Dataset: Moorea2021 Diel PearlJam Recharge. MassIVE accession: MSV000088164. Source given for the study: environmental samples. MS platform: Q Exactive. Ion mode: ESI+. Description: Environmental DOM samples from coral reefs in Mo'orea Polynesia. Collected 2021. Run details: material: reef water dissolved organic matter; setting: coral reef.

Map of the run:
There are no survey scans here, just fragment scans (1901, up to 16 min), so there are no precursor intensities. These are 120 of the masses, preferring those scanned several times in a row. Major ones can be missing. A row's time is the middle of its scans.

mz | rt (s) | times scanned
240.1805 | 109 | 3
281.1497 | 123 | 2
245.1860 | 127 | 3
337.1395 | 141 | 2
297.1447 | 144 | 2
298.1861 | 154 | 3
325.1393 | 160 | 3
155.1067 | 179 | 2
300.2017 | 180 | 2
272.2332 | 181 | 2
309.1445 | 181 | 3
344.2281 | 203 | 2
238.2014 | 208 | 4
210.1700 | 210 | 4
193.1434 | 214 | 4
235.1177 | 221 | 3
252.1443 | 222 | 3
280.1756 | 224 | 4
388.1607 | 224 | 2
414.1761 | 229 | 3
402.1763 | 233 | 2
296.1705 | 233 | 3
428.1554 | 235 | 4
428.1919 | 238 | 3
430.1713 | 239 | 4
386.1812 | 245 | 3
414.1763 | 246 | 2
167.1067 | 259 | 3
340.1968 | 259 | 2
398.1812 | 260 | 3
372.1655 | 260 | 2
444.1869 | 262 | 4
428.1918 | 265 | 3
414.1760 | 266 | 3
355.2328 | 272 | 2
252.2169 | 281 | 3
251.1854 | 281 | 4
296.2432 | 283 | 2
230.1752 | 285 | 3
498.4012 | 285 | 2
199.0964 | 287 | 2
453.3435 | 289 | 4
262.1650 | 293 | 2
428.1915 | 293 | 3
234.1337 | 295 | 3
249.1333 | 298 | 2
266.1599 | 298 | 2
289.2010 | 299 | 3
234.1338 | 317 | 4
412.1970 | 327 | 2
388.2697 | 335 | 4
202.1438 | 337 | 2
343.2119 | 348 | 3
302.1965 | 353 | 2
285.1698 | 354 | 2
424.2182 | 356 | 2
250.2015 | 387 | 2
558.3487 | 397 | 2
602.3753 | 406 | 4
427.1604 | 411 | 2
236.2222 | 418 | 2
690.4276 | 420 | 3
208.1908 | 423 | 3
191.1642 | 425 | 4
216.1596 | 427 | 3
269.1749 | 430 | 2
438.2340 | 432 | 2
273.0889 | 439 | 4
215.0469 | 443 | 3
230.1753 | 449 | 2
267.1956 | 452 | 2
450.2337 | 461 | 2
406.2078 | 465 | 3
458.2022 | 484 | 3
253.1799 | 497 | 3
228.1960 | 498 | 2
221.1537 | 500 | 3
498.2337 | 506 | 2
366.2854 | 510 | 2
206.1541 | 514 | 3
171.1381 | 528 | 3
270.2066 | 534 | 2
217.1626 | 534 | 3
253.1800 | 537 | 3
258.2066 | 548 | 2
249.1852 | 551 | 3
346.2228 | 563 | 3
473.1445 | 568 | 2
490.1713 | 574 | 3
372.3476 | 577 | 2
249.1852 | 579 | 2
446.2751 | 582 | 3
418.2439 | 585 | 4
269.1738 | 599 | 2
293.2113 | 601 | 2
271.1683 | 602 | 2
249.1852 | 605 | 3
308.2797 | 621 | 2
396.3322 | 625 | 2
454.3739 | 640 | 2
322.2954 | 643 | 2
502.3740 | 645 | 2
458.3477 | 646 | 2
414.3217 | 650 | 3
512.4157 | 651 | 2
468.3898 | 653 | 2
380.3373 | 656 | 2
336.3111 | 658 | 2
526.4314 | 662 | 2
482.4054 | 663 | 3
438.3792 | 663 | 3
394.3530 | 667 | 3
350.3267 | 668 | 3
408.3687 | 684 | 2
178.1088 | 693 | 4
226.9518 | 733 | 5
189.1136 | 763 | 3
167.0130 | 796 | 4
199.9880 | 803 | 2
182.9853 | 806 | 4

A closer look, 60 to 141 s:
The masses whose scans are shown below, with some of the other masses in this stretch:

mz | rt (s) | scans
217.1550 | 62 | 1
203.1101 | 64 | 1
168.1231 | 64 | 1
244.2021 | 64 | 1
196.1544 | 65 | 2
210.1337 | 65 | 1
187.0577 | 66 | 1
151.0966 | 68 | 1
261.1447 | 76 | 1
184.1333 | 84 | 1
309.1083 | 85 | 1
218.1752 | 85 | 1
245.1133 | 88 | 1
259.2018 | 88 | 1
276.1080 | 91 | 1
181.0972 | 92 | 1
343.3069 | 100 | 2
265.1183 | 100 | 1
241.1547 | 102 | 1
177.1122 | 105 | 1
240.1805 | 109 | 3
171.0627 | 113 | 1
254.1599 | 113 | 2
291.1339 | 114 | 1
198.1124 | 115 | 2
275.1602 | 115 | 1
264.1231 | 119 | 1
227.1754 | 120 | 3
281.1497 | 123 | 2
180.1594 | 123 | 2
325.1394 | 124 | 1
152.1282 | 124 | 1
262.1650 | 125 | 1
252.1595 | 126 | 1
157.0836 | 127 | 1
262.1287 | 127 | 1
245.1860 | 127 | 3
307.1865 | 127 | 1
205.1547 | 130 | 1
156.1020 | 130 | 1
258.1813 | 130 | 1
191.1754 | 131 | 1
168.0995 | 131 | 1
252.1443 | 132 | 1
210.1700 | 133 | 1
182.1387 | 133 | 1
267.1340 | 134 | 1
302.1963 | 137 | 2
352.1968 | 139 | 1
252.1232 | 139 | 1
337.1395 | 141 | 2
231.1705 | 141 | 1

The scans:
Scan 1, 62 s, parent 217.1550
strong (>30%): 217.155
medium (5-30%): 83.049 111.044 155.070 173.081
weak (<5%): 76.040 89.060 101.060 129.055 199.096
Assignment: Fragments with one fitting formula: 129.055 C6H9O3+, 101.060 C5H9O2+, 89.060 C4H9O2+, 83.049 C5H7O+, 76.040 C2H6NO2+.

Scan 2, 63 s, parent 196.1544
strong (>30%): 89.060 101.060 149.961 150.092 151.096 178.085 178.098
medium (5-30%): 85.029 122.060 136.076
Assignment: Ion formula probably C8H22NO4+. A better scan would help confirm this.

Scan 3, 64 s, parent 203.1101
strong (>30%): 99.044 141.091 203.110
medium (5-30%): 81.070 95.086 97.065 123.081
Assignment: Ion formula probably C10H19O2S+.
Peak formulas, by exact mass:
- 203.110 C10H19O2S+ precursor
- 141.091 C8H13O2+
- 123.081 C8H11O+
- 99.044 C5H7O2+
- 97.065 C6H9O+
- 95.086 C7H11+
- 81.070 C6H9+

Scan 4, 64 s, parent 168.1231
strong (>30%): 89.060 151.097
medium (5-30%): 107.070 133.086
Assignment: [M+NH4]+ of C6H14O4, probably Triethylene glycol, OCCOCCOCCO. Likely class: Organooxygen compounds.
Possible structures for C6H14O4 [M+NH4]+ (probability):
- Triethylene glycol, OCCOCCOCCO 81%
- none of these 19%
Peak formulas, by exact mass:
- 151.097 C6H15O4+
- 133.086 C6H13O3+
- 107.070 C4H11O3+ (*OCCOCCO)
- 89.060 C4H9O2+ (*CCOCCO)

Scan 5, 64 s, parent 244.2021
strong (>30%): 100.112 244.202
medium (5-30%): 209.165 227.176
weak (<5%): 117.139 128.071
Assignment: Tentatively N'-(6-aminohexyl)hexanediamide, NCCCCCCNC(=O)CCCCC(N)=O (C12H25N3O2, [M+H]+).
Possible structures for C12H25N3O2 [M+H]+ (probability):
- N'-(6-aminohexyl)hexanediamide, NCCCCCCNC(=O)CCCCC(N)=O 52%
- none of these 48%
Peak formulas, by exact mass:
- 244.202 C12H26N3O2+ precursor
- 227.176 C12H23N2O2+
- 209.165 C12H21N2O+
- 128.071 C6H10NO2+
- 117.139 C6H17N2+
- 100.112 C6H14N+

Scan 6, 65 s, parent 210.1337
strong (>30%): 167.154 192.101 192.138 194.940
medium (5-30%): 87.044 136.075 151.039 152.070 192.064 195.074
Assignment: Ion formula probably C8H20NO5+. This spectrum alone may not be enough to confirm it.

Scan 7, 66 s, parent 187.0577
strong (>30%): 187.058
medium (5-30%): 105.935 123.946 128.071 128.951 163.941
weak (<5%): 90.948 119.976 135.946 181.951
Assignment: Ion formula probably C6H12NaO5+. A better scan would help confirm this.

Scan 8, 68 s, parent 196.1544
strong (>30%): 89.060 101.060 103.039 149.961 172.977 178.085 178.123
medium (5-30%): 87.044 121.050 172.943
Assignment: Ion formula probably C8H22NO4+. A better scan would help confirm this.

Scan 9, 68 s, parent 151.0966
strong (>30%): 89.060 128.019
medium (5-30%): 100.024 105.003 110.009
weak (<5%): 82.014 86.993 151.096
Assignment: Elutes with scan 4, and the two masses fit one molecule, C6H14O4, as [M+NH4]+ there and [M+H]+ here. [M+H]+ of C6H14O4, probably Triethylene glycol, OCCOCCOCCO. Likely class: Organooxygen compounds.
Possible structures for C6H14O4 [M+H]+ (probability):
- Triethylene glycol, OCCOCCOCCO 80%
- none of these 20%
Peak formulas, by exact mass:
- 151.096 C6H15O4+ precursor
- 89.060 C4H9O2+ (*CCOCCO)

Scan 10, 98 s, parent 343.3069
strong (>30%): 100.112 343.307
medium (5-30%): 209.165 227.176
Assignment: Tentatively N,N'-bis(6-aminohexyl)hexanediamide, NCCCCCCNC(=O)CCCCC(=O)NCCCCCCN (C18H38N4O2, [M+H]+).
Possible structures for C18H38N4O2 [M+H]+ (probability):
- N,N'-bis(6-aminohexyl)hexanediamide, NCCCCCCNC(=O)CCCCC(=O)NCCCCCCN 58%
- none of these 42%
Peak formulas, by exact mass:
- 343.307 C18H39N4O2+ precursor
- 227.176 C12H23N2O2+
- 100.112 C6H14N+

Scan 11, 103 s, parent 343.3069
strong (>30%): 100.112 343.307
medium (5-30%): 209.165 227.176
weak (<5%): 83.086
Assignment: Tentatively N,N'-bis(6-aminohexyl)hexanediamide, NCCCCCCNC(=O)CCCCC(=O)NCCCCCCN (C18H38N4O2, [M+H]+).
Possible structures for C18H38N4O2 [M+H]+ (probability):
- N,N'-bis(6-aminohexyl)hexanediamide, NCCCCCCNC(=O)CCCCC(=O)NCCCCCCN 58%
- none of these 42%
Peak formulas, by exact mass:
- 343.307 C18H39N4O2+ precursor
- 227.176 C12H23N2O2+
- 100.112 C6H14N+
- 83.086 C6H11+

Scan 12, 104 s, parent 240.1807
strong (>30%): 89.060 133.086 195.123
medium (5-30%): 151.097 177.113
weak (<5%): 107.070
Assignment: [M+NH4]+ of C10H22O5, probably 3,6,9,12-Tetraoxatetradecan-1-ol, CCOCCOCCOCCOCCO. Likely class: Organooxygen compounds.
Possible structures for C10H22O5 [M+NH4]+ (probability):
- 3,6,9,12-Tetraoxatetradecan-1-ol, CCOCCOCCOCCOCCO 73%
- none of these 27%
Peak formulas, by exact mass:
- 195.123 C8H19O5+
- 177.113 C8H17O4+
- 151.097 C6H15O4+ (*OCCOCCOCCO)
- 107.070 C4H11O3+ (*OCCOCCO)
- 89.060 C4H9O2+

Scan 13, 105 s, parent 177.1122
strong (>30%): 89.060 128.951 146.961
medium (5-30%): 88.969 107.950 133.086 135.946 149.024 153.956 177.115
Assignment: The ion is C8H17O4+. Some main peaks are unassigned, so the spectrum may be mixed.

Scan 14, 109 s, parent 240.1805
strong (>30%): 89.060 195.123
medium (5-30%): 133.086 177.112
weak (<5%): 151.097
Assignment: [M+NH4]+ of C10H22O5, probably 3,6,9,12-Tetraoxatetradecan-1-ol, CCOCCOCCOCCOCCO. Likely class: Organooxygen compounds.
Possible structures for C10H22O5 [M+NH4]+ (probability):
- 3,6,9,12-Tetraoxatetradecan-1-ol, CCOCCOCCOCCOCCO 73%
- none of these 27%
Peak formulas, by exact mass:
- 195.123 C8H19O5+
- 177.112 C8H17O4+
- 151.097 C6H15O4+ (*OCCOCCOCCO)
- 89.060 C4H9O2+

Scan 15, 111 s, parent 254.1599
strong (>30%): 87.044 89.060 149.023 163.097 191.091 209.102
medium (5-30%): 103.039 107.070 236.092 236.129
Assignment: Ion formula probably C10H24NO6+.
Peak formulas, by exact mass:
- 209.102 C8H17O6+
- 191.091 C8H15O5+
- 163.097 C7H15O4+
- 107.070 C4H11O3+
- 103.039 C4H7O3+
- 89.060 C4H9O2+
- 87.044 C4H7O2+

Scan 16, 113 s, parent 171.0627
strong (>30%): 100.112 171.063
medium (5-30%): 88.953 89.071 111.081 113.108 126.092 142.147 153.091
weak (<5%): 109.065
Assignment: Ion formula probably C6H12NaO4+. This spectrum alone may not be enough to confirm it. Some main peaks are unassigned, so the spectrum may be mixed.

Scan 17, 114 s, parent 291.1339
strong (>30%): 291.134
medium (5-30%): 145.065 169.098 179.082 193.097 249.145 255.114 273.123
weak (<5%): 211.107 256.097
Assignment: Ion C15H19N2O4+, likely [M+H]+ of C15H18N2O4; structure open.
Peak formulas, by exact mass:
- 291.134 C15H19N2O4+ precursor
- 273.123 C15H17N2O3+
- 256.097 C15H14NO3+
- 255.114 C15H15N2O2+
- 211.107 C10H15N2O3+
- 193.097 C10H13N2O2+
- 179.082 C9H11N2O2+
- 169.098 C8H13N2O2+
- 145.065 C10H9O+

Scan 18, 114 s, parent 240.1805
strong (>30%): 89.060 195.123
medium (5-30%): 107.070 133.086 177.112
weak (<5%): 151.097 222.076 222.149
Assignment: [M+NH4]+ of C10H22O5, probably 3,6,9,12-Tetraoxatetradecan-1-ol, CCOCCOCCOCCOCCO. Likely class: Organooxygen compounds.
Possible structures for C10H22O5 [M+NH4]+ (probability):
- 3,6,9,12-Tetraoxatetradecan-1-ol, CCOCCOCCOCCOCCO 72%
- none of these 28%
Peak formulas, by exact mass:
- 195.123 C8H19O5+
- 177.112 C8H17O4+
- 151.097 C6H15O4+ (*OCCOCCOCCO)
- 107.070 C4H11O3+ (*OCCOCCO)
- 89.060 C4H9O2+

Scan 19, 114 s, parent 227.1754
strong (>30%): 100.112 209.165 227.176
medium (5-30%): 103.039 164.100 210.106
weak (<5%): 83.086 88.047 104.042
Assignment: Tentatively 1,8-diazacyclotetradecane-2,7-dione, O=C1CCCCC(=O)NCCCCCCN1 (C12H22N2O2, [M+H]+).
Possible structures for C12H22N2O2 [M+H]+ (probability):
- 1,8-diazacyclotetradecane-2,7-dione, O=C1CCCCC(=O)NCCCCCCN1 62%
- none of these 38%
Peak formulas, by exact mass:
- 227.176 C12H23N2O2+ precursor
- 209.165 C12H21N2O+
- 100.112 C6H14N+
- 83.086 C6H11+

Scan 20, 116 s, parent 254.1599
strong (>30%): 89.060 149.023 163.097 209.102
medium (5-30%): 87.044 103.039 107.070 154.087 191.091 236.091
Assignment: Ion formula probably C10H24NO6+.
Peak formulas, by exact mass:
- 209.102 C8H17O6+
- 191.091 C8H15O5+
- 163.097 C7H15O4+
- 154.087 C8H12NO2+
- 107.070 C4H11O3+
- 103.039 C4H7O3+
- 89.060 C4H9O2+
- 87.044 C4H7O2+

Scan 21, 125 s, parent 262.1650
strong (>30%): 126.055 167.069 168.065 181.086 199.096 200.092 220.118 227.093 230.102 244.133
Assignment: Ion formula probably C12H24NO5+. This spectrum alone may not be enough to confirm it.

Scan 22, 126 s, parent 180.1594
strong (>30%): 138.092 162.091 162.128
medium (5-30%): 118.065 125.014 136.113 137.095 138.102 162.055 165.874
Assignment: Unassigned.

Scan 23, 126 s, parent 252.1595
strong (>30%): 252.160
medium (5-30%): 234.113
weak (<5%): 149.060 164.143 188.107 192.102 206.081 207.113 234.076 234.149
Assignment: Ion formula probably C14H22NO3+.

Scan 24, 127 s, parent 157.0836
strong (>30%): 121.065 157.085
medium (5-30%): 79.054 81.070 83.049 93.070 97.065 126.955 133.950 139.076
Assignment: Fragments with one fitting formula: 83.049 C5H7O+.

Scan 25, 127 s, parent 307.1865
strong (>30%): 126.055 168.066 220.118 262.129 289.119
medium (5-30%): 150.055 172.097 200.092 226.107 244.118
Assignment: Mass differences fit C2H7N to 262.129. Fragments with one fitting formula: 172.097 C8H14NO3+.

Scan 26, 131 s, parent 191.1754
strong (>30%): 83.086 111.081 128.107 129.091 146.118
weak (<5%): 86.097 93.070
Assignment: Ion formula probably C9H23N2O2+. This spectrum alone may not be enough to confirm it.
Peak formulas, by exact mass:
- 146.118 C7H16NO2+
- 128.107 C7H14NO+
- 93.070 C7H9+
- 86.097 C5H12N+
- 83.086 C6H11+

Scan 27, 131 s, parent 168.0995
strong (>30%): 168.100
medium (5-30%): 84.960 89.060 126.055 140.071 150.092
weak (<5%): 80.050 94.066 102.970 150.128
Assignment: Fragments with one fitting formula: 94.066 C6H8N+, 89.060 C4H9O2+.

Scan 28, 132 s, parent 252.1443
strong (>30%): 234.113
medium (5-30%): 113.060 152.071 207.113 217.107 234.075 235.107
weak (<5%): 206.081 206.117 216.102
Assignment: Ion formula probably C10H22NO6+. Another ion of the same compound would help confirm this.

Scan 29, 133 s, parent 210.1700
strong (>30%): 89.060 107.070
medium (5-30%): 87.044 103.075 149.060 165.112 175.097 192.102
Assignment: Ion formula probably C9H24NO4+.
Peak formulas, by exact mass:
- 165.112 C7H17O4+
- 107.070 C4H11O3+
- 103.075 C5H11O2+
- 89.060 C4H9O2+
- 87.044 C4H7O2+

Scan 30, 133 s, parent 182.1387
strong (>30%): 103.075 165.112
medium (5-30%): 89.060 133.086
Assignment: [M+NH4]+ of C7H16O4, probably Triethylene glycol monomethyl ether, COCCOCCOCCO. Likely class: Organooxygen compounds.
Possible structures for C7H16O4 [M+NH4]+ (probability):
- Triethylene glycol monomethyl ether, COCCOCCOCCO 80%
- none of these 20%
Peak formulas, by exact mass:
- 165.112 C7H17O4+
- 133.086 C6H13O3+
- 103.075 C5H11O2+ (*CCOCCOC)
- 89.060 C4H9O2+

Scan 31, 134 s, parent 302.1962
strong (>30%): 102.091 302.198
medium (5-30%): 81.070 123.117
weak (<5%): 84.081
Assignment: Tentatively CC1(C)CC(OC(=O)CCC(=O)O)CC(C)(C)N1CCO (C15H27NO5, [M+H]+).
Possible structures for C15H27NO5 [M+H]+ (probability):
- CC1(C)CC(OC(=O)CCC(=O)O)CC(C)(C)N1CCO 65%
- CC1(C)CC(O)CC(C)(C)N1CCOC(=O)CCC(=O)O 5%
- CCON1C(C)(C)CC(OC(=O)CCC(=O)O)CC1(C)C 4%
- CC(O)N1C(C)(C)CC(OC(=O)CCC(=O)O)CC1(C)C 3%
- none of these 23%
Peak formulas, by exact mass:
- 302.198 C15H28NO5+ precursor
- 123.117 C9H15+
- 102.091 C5H12NO+
- 84.081 C5H10N+
- 81.070 C6H9+

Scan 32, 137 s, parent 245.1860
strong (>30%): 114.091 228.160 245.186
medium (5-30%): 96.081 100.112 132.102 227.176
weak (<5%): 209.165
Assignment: [M+H]+ of C12H24N2O3, probably N-(6-aminohexanoyl)-6-aminohexanoic acid, NCCCCCC(=O)NCCCCCC(=O)O. Likely class: Fatty Acyls.
Possible structures for C12H24N2O3 [M+H]+ (probability):
- N-(6-aminohexanoyl)-6-aminohexanoic acid, NCCCCCC(=O)NCCCCCC(=O)O 74%
- none of these 26%
Peak formulas, by exact mass:
- 245.186 C12H25N2O3+ precursor
- 228.160 C12H22NO3+
- 227.176 C12H23N2O2+
- 209.165 C12H21N2O+
- 132.102 C6H14NO2+ (*NCCCCCC(=O)O)
- 114.091 C6H12NO+ (*C(=O)CCCCCN)
- 100.112 C6H14N+
- 96.081 C6H10N+

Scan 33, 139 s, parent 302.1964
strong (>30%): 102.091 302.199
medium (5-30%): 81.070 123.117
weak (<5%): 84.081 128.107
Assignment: Ranked ion formulas (unconfirmed): C15H28NO5+ 0.70. The first would be C15H27NO5 as [M+H]+. Assuming C15H28NO5+: fragment formulas: 128.107 C7H14NO+, 123.117 C9H15+, 102.091 C5H12NO+, 84.081 C5H10N+, 81.070 C6H9+.

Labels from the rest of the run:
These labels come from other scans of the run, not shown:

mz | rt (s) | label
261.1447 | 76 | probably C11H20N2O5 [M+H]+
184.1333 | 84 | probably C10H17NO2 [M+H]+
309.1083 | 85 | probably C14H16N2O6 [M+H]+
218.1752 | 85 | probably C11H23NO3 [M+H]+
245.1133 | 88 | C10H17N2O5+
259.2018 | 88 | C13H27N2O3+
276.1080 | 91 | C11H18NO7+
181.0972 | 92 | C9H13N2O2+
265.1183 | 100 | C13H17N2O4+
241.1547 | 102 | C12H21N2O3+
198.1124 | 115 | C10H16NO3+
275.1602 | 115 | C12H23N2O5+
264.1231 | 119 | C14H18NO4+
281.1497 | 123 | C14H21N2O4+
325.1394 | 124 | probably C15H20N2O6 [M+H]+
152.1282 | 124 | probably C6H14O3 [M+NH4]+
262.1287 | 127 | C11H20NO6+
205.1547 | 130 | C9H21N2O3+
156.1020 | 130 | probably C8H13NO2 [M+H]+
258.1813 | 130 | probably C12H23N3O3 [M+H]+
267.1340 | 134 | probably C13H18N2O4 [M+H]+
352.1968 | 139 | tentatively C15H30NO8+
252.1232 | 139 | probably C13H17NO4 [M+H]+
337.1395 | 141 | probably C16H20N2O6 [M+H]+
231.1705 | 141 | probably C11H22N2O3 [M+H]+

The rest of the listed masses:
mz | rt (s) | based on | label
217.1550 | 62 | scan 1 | unknown
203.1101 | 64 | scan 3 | tentatively C10H19O2S+
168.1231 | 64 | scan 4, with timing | probably [M+NH4]+ of the molecule that gives 151.0966 (likely Triethylene glycol), usually a lab contaminant
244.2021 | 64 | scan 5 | tentatively N'-(6-aminohexyl)hexanediamide, C12H25N3O2 [M+H]+, usually a lab contaminant
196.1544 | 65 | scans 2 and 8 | tentatively C8H22NO4+
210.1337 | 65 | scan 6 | tentatively C8H20NO5+
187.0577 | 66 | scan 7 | tentatively C6H12NaO5+
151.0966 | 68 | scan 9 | likely Triethylene glycol, C6H14O4 [M+H]+, usually a lab contaminant
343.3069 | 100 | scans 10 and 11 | tentatively N,N'-bis(6-aminohexyl)hexanediamide, C18H38N4O2 [M+H]+, usually a lab contaminant
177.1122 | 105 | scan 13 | probably C8H17O4+ (the spectrum may be mixed)
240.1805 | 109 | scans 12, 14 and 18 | likely 3,6,9,12-Tetraoxatetradecan-1-ol, C10H22O5 [M+NH4]+, usually a lab contaminant
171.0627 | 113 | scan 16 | tentatively C6H12NaO4+ (the spectrum may be mixed)
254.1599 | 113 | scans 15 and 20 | tentatively C10H24NO6+
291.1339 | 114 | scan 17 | probably C15H18N2O4 [M+H]+
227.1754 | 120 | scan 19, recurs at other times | tentatively 1,8-diazacyclotetradecane-2,7-dione, C12H22N2O2 [M+H]+, usually a lab contaminant (perhaps background, or a peak's tail)
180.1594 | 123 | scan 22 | unknown
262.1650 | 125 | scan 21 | tentatively C12H24NO5+
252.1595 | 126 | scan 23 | tentatively C14H22NO3+
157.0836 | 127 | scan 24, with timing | probably [M+Na]+ of the molecule that gives 152.1282 (C6H14O3)
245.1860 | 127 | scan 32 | likely N-(6-aminohexanoyl)-6-aminohexanoic acid, C12H24N2O3 [M+H]+, usually a lab contaminant
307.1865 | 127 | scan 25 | unknown
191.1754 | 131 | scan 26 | tentatively C9H23N2O2+
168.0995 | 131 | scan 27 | unknown
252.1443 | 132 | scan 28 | tentatively C10H22NO6+
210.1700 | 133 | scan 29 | tentatively C9H24NO4+
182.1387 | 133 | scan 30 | likely Triethylene glycol monomethyl ether, C7H16O4 [M+NH4]+, usually a lab contaminant
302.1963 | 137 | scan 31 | tentatively CC1(C)CC(OC(=O)CCC(=O)O)CC(C)(C)N1CCO, C15H27NO5 [M+H]+, usually a lab contaminant

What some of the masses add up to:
- At 68 s, 2 masses probably come from one molecule, likely Triethylene glycol (C6H14O4), usually a lab contaminant: 151.0966 [M+H]+ and 168.1231 [M+NH4]+.
- At 124 s, 2 masses probably come from one molecule, C6H14O3: 152.1282 [M+NH4]+ and 157.0836 [M+Na]+.